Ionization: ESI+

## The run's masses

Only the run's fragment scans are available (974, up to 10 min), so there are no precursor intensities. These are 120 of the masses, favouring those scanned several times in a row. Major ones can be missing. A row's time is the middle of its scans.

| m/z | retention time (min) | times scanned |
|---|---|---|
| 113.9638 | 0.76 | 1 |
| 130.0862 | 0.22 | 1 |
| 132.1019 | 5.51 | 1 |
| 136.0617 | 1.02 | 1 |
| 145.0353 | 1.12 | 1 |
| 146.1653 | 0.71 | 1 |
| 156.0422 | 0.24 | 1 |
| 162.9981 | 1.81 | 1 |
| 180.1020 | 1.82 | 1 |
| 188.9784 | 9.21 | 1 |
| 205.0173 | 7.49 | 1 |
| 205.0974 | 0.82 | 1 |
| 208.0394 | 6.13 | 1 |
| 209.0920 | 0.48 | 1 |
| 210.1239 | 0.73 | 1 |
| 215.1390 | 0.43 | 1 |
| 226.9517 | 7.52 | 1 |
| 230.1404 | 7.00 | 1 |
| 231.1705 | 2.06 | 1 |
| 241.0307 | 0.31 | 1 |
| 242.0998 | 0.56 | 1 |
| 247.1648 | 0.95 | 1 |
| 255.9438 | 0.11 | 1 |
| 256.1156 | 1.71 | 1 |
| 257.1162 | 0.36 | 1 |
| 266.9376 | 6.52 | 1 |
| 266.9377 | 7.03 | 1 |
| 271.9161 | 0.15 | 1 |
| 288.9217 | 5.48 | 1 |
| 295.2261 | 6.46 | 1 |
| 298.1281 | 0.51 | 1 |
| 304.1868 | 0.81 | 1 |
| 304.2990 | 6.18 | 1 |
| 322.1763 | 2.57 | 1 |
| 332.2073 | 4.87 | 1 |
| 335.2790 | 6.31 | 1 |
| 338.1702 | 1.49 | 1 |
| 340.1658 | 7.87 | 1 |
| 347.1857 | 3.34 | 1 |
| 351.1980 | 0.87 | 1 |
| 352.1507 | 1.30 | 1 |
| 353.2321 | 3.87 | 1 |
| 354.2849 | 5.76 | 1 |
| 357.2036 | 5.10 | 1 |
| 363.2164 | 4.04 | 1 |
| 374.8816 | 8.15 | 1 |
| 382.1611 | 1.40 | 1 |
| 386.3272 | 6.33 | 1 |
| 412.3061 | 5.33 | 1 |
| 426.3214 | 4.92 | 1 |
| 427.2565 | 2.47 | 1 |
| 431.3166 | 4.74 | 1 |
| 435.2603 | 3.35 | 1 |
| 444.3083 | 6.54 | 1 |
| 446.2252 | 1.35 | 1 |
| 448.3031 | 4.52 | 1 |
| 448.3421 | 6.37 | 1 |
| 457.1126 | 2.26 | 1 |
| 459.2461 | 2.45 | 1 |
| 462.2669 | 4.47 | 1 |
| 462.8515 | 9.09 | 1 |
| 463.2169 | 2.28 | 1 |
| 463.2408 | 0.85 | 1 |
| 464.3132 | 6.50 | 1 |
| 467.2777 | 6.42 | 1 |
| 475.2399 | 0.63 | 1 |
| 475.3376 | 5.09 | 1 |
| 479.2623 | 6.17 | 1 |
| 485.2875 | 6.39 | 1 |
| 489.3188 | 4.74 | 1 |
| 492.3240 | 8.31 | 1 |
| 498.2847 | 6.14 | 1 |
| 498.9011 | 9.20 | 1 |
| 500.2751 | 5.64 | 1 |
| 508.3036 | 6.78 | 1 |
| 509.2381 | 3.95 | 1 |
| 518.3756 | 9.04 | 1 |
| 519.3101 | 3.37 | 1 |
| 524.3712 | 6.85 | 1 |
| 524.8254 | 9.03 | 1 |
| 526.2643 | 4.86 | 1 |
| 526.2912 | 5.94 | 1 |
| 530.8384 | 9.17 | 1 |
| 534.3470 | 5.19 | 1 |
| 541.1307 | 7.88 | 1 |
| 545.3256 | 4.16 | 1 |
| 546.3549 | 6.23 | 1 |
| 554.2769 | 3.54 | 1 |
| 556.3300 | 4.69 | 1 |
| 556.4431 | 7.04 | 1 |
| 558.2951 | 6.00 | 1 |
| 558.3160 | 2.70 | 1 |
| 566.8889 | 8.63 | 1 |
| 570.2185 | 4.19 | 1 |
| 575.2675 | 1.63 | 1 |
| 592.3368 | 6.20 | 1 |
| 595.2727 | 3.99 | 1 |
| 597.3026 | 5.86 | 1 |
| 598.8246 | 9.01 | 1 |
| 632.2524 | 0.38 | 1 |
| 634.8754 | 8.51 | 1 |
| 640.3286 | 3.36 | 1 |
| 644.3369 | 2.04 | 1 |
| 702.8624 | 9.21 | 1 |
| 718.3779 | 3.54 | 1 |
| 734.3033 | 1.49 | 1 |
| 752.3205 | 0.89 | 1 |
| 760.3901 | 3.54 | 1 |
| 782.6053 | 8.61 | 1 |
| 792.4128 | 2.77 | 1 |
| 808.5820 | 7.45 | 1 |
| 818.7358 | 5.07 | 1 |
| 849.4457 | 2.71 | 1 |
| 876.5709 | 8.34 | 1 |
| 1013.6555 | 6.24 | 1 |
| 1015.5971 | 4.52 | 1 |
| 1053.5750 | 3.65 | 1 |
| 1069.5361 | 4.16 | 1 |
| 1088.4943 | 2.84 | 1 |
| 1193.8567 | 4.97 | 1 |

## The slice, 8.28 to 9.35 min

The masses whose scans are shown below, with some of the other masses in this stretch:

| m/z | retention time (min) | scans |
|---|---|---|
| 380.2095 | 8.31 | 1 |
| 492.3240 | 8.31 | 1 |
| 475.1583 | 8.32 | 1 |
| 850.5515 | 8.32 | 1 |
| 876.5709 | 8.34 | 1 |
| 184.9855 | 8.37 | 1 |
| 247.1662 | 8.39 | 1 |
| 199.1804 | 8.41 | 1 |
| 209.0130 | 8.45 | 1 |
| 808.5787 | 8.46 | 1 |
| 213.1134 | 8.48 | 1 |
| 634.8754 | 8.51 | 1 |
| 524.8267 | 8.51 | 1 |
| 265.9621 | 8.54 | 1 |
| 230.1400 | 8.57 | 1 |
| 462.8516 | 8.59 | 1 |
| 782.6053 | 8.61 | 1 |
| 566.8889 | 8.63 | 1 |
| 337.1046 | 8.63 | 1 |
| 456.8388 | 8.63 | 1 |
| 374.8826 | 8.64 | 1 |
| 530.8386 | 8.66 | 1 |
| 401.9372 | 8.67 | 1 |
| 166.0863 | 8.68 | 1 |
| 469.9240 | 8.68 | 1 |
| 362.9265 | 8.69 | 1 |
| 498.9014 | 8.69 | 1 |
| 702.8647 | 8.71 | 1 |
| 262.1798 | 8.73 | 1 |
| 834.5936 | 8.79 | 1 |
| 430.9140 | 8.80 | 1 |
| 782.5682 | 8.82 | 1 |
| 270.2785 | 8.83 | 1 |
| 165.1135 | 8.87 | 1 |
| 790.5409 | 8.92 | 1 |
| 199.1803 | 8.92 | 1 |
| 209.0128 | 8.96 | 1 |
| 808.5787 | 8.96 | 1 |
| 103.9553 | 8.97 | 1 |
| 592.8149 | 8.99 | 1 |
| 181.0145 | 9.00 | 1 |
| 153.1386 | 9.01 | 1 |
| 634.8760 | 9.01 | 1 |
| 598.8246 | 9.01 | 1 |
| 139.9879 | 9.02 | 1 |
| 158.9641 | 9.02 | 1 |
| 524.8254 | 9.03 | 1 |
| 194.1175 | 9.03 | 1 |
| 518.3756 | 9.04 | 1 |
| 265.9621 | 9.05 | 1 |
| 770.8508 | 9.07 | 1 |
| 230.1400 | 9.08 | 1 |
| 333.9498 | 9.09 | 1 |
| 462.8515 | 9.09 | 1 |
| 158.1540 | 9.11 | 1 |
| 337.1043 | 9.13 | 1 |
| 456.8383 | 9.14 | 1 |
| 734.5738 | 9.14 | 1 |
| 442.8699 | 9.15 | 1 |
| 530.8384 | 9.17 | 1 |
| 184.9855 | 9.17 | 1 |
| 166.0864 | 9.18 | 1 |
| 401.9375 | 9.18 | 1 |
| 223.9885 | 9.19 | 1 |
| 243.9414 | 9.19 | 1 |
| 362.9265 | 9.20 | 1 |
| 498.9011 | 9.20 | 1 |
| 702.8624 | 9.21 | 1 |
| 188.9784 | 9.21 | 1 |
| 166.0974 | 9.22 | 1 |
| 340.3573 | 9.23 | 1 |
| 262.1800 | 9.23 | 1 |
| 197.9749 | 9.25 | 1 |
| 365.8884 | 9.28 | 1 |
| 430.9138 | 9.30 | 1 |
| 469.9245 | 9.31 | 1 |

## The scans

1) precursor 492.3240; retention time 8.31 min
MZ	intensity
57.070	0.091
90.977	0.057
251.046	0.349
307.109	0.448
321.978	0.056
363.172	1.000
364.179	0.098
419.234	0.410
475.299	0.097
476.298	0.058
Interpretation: Tentatively bis(2,4-ditert-butylphenyl) hydrogen phosphate, CC(C)(C)c1ccc(OP(=O)(O)Oc2ccc(C(C)(C)C)cc2C(C)(C)C)c(C(C)(C)C)c1 (C28H43O4P, [M+NH4]+). (p = 0.64).
Candidates for C28H43O4P [M+NH4]+, with the chance of each:
- bis(2,4-ditert-butylphenyl) hydrogen phosphate, CC(C)(C)c1ccc(OP(=O)(O)Oc2ccc(C(C)(C)C)cc2C(C)(C)C)c(C(C)(C)C)c1, p=64%
- bis(2,6-ditert-butylphenyl) hydrogen phosphate, CC(C)(C)c1cccc(C(C)(C)C)c1OP(=O)(O)Oc1c(C(C)(C)C)cccc1C(C)(C)C, p=4%
- bis(3,5-ditert-butylphenyl) hydrogen phosphate, CC(C)(C)c1cc(OP(=O)(O)Oc2cc(C(C)(C)C)cc(C(C)(C)C)c2)cc(C(C)(C)C)c1, p=3%
- none of these, p=29%
Assigned peaks:
- 475.299: C28H44O4P+
- 419.234: C24H36O4P+
- 363.172: C20H28O4P+
- 307.109: C16H20O4P+
- 251.046: C12H12O4P+
- 57.070: C4H9+

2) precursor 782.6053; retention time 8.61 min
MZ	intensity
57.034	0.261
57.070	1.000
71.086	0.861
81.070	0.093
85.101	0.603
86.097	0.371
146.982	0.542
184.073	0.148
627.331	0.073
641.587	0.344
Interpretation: Mass differences fit C2H8NO4P to 641.587. By mass alone: 86.097 C5H12N+, 85.101 C6H13+, 81.070 C6H9+, 71.086 C5H11+, 57.070 C4H9+, 57.034 C3H5O+. No formula scored well. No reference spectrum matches.

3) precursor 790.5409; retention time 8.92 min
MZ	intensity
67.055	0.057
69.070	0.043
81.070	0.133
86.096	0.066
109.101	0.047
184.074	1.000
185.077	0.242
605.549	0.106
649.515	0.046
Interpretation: Composition C45H77NO8P+; not identified further. (p = 1.00). Likely class: Glycerophospholipids.
Assigned peaks:
- 605.549: C39H73O4+
- 184.074: C5H15NO4P+
- 109.101: C8H13+
- 86.096: C5H12N+
- 81.070: C6H9+
- 69.070: C5H9+
- 67.055: C5H7+

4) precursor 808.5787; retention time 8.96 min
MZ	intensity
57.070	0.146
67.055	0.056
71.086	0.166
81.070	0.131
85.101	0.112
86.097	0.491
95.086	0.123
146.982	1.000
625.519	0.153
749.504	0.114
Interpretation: Ion C44H84NNaO8P+, likely [M+Na]+ of C44H84NO8P; structure open. (p = 0.82). Likely class: Glycerophospholipids.
Assigned peaks:
- 146.982: C2H5NaO4P+
- 95.086: C7H11+
- 86.097: C5H12N+
- 85.101: C6H13+
- 81.070: C6H9+
- 71.086: C5H11+
- 67.055: C5H7+
- 57.070: C4H9+

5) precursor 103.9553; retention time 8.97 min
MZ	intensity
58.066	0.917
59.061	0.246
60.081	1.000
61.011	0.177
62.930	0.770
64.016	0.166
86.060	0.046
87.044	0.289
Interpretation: No formula scored well. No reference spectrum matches.

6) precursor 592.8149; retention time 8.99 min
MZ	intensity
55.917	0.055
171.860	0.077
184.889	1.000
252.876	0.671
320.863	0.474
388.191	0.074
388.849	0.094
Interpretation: Likely inorganic or metal-containing ion. (p = 0.80)

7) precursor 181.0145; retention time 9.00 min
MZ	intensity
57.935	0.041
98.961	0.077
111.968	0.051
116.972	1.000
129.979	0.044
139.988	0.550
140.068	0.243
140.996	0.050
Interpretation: Likely inorganic or metal-containing ion. (p = 0.80)

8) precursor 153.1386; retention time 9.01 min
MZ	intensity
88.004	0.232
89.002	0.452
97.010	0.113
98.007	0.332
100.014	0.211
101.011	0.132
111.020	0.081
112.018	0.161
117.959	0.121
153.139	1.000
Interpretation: Tentative composition C9H17N2+. Another ion of the same compound would help confirm this. Some main peaks are unassigned, so the spectrum may be mixed.

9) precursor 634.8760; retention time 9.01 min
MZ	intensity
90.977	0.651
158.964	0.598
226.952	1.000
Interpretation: Likely salt cluster ion. (p = 0.80)

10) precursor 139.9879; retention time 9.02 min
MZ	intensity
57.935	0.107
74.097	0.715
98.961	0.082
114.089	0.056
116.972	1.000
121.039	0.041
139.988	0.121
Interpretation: Likely inorganic or metal-containing ion. A better scan would help confirm this. (p = 0.78)

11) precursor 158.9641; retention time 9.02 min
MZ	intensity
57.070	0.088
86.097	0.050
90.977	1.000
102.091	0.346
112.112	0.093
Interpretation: Likely salt cluster ion. A better scan would help confirm this. (p = 0.78)

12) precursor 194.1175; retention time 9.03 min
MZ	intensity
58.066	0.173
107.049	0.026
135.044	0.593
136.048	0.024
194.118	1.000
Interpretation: Tentatively (4-carboxyphenyl)methyl-trimethylazanium, C[N+](C)(C)Cc1ccc(C(=O)O)cc1 (C11H16NO2, [M]+). (p = 0.58).
Candidates for C11H16NO2 [M]+, with the chance of each:
- (4-carboxyphenyl)methyl-trimethylazanium, C[N+](C)(C)Cc1ccc(C(=O)O)cc1, p=58%
- (3-carboxyphenyl)methyl-trimethylazanium, C[N+](C)(C)Cc1cccc(C(=O)O)c1, p=6%
- none of these, p=36%
Assigned peaks:
- 194.118: precursor
- 135.044: C8H7O2+
- 107.049: C7H7O+
- 58.066: C3H8N+

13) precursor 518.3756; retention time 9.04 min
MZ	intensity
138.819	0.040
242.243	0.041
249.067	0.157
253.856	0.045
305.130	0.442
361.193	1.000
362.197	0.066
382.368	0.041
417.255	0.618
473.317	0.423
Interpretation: Mass differences fit C2H7N to 473.317. Candidate ion formulas, none certain: C31H53NO3P+, score 0.23. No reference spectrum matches.

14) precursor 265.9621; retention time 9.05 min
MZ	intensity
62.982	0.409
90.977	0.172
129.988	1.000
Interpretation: Likely inorganic or metal-containing ion. (p = 0.80)

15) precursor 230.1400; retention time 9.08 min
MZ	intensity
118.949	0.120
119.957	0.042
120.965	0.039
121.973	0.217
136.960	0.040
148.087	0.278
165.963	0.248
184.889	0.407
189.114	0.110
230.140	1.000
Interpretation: Tentative composition C12H16N5+. Another ion of the same compound would help confirm this.

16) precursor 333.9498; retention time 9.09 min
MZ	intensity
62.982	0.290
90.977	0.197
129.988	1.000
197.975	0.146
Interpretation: Likely inorganic or metal-containing ion. (p = 0.80)

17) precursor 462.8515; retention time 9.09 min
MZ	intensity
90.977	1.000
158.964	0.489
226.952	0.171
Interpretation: Likely salt cluster ion: C4H8O10Cl2Na6K+. (p = 0.87)

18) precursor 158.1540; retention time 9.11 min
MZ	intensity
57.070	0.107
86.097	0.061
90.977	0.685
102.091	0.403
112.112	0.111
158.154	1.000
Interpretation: Ion C9H20NO+, likely [M+H]+ of C9H19NO; structure open.

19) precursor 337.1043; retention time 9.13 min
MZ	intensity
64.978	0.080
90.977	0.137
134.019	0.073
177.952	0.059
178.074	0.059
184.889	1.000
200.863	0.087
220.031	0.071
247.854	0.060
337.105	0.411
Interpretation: Composition C18H18NaO5+; not identified further. Another ion of the same compound would help confirm this. Some main peaks are unassigned, so the spectrum may be mixed.

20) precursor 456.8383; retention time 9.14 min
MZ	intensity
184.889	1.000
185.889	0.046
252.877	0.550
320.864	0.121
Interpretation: Likely inorganic or metal-containing ion. (p = 0.80)

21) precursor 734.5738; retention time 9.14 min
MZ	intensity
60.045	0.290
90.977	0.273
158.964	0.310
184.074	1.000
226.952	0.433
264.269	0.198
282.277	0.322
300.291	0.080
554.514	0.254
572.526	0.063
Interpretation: By mass alone: 60.045 C2H6NO+. No formula scored well. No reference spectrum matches.

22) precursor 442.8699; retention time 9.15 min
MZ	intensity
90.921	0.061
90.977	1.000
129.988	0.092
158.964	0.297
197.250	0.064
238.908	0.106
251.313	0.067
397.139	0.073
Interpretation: Likely salt cluster ion: C2H3N2O12F3PNa3K+. (p = 0.86)

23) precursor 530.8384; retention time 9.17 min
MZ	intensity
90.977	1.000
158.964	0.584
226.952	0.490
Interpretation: Likely salt cluster ion: C5H9O12Cl2Na7K+. (p = 0.85)

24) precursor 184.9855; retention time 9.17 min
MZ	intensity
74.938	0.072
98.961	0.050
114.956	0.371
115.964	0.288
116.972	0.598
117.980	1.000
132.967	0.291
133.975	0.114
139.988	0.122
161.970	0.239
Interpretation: Likely inorganic or metal-containing ion. (p = 0.80)

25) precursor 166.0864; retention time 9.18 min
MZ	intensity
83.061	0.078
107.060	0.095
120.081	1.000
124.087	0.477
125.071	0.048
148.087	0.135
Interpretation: Tentatively Phenylalanine, NC(Cc1ccccc1)C(=O)O (C9H11NO2, [M+H]+). (p = 0.67).
Candidates for C9H11NO2 [M+H]+, with the chance of each:
- Phenylalanine, NC(Cc1ccccc1)C(=O)O, p=67%
- none of these, p=33%
Assigned peaks:
- 120.081: C8H10N+

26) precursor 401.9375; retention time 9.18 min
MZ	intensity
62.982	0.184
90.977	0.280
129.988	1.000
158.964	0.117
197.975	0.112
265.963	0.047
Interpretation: Likely inorganic or metal-containing ion. (p = 0.80)

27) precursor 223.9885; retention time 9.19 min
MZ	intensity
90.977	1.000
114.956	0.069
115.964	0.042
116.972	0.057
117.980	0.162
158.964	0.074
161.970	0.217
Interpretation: Likely inorganic or metal-containing ion. (p = 0.80)

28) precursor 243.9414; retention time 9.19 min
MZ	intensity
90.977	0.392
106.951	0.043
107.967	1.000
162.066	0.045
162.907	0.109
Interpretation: Likely inorganic or metal-containing ion. (p = 0.80)

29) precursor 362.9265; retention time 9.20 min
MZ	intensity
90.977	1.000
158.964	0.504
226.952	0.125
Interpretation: Likely salt cluster ion. (p = 0.94)

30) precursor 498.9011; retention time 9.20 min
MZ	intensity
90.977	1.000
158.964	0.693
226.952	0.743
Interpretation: Likely salt cluster ion. (p = 0.96)

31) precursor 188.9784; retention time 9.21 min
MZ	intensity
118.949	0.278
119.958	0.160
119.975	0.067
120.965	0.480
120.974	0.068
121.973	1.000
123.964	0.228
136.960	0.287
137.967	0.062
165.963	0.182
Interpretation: Likely inorganic or metal-containing ion. (p = 0.80)

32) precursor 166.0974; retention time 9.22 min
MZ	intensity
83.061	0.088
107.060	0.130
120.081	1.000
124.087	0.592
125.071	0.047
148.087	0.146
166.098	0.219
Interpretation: Ion C8H12N3O+, likely [M+H]+ of C8H11N3O; structure open.

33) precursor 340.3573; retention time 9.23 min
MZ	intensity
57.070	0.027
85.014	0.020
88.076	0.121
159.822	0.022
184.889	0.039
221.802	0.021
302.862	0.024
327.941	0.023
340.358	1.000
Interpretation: Tentative composition C22H46NO+.

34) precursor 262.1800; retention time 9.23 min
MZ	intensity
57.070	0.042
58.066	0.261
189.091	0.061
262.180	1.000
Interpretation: Tentative composition C16H24NO2+. (p = 0.80).
Assigned peaks:
- 262.180: precursor
- 189.091: C12H13O2+
- 58.066: C3H8N+
- 57.070: C4H9+

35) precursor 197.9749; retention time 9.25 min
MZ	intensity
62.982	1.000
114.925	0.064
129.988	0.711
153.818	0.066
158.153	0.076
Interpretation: Likely inorganic or metal-containing ion. A better scan would help confirm this. (p = 0.78)

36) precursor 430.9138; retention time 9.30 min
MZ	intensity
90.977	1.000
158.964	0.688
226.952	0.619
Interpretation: Likely salt cluster ion. (p = 0.84)

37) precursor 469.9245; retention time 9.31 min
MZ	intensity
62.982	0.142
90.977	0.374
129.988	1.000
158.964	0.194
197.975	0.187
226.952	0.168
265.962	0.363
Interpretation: Likely inorganic or metal-containing ion. (p = 0.80)

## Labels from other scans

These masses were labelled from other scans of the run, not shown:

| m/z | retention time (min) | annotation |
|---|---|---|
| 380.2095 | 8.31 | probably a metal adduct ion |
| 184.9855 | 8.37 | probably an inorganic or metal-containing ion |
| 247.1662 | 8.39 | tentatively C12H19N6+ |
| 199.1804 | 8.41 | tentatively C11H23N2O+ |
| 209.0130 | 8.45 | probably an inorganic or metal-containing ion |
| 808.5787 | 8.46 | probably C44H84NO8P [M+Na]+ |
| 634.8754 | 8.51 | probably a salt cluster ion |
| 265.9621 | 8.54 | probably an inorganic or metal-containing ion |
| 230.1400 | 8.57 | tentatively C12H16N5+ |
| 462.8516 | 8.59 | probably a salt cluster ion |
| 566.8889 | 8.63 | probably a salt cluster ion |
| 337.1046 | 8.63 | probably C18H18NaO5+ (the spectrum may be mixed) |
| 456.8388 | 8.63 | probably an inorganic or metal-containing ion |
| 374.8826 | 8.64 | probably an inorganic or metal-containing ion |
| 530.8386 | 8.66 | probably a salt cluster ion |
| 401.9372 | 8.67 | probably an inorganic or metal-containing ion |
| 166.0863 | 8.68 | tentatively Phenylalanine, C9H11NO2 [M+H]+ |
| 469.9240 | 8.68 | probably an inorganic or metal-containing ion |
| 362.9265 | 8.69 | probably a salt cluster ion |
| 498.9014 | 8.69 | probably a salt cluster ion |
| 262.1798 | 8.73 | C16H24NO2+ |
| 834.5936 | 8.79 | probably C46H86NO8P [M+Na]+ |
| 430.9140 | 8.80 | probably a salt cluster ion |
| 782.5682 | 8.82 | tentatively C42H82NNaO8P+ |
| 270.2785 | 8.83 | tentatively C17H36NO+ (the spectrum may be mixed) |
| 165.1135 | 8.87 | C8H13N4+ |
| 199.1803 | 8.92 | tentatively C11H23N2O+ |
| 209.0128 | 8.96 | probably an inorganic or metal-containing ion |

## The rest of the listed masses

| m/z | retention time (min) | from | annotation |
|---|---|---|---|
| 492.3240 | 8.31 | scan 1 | tentatively bis(2,4-ditert-butylphenyl) hydrogen phosphate, C28H43O4P [M+NH4]+, usually a lab contaminant |
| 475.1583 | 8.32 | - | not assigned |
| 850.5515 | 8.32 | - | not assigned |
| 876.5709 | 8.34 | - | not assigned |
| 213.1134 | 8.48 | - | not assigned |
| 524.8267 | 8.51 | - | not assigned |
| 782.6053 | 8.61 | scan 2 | not assigned |
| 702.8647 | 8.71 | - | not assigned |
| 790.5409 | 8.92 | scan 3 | C45H77NO8P+ |
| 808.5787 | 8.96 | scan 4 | probably C44H84NO8P [M+Na]+ |
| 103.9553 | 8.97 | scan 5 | not assigned |
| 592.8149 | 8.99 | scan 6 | probably an inorganic or metal-containing ion |
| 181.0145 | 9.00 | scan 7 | probably an inorganic or metal-containing ion |
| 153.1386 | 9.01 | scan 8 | tentatively C9H17N2+ (the spectrum may be mixed) |
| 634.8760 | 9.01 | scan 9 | probably a salt cluster ion |
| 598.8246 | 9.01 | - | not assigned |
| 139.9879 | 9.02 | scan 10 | probably an inorganic or metal-containing ion |
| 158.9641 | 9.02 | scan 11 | probably a salt cluster ion |
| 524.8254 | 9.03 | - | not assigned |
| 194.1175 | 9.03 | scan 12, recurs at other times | tentatively (4-carboxyphenyl)methyl-trimethylazanium, C11H16NO2 [M]+, usually a lab contaminant (perhaps background, or a peak's tail) |
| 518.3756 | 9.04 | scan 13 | not assigned |
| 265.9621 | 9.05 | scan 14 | probably an inorganic or metal-containing ion |
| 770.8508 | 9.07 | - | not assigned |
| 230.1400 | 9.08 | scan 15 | tentatively C12H16N5+ |
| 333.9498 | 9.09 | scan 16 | probably an inorganic or metal-containing ion |
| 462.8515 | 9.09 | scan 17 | probably a salt cluster ion |
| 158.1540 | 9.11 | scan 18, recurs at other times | probably C9H19NO [M+H]+ (perhaps background, or a peak's tail) |
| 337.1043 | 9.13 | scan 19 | probably C18H18NaO5+ (the spectrum may be mixed) |
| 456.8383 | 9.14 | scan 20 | probably an inorganic or metal-containing ion |
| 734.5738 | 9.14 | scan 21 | not assigned |
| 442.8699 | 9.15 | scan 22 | probably a salt cluster ion |
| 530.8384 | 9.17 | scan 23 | probably a salt cluster ion |
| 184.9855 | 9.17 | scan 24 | probably an inorganic or metal-containing ion |
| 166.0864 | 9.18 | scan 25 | tentatively Phenylalanine, C9H11NO2 [M+H]+ |
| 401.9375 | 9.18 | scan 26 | probably an inorganic or metal-containing ion |
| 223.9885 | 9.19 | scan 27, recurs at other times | probably an inorganic or metal-containing ion (perhaps background, or a peak's tail) |
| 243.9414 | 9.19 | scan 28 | probably an inorganic or metal-containing ion |
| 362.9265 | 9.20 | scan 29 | probably a salt cluster ion |
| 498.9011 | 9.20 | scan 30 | probably a salt cluster ion |
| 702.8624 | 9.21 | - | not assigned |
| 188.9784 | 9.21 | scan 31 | probably an inorganic or metal-containing ion |
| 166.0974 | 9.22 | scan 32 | probably C8H11N3O [M+H]+ |
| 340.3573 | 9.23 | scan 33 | tentatively C22H46NO+ |
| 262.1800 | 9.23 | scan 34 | tentatively C16H24NO2+ |
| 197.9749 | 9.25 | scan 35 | probably an inorganic or metal-containing ion |
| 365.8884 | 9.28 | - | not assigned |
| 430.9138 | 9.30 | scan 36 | probably a salt cluster ion |
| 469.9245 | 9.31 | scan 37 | probably an inorganic or metal-containing ion |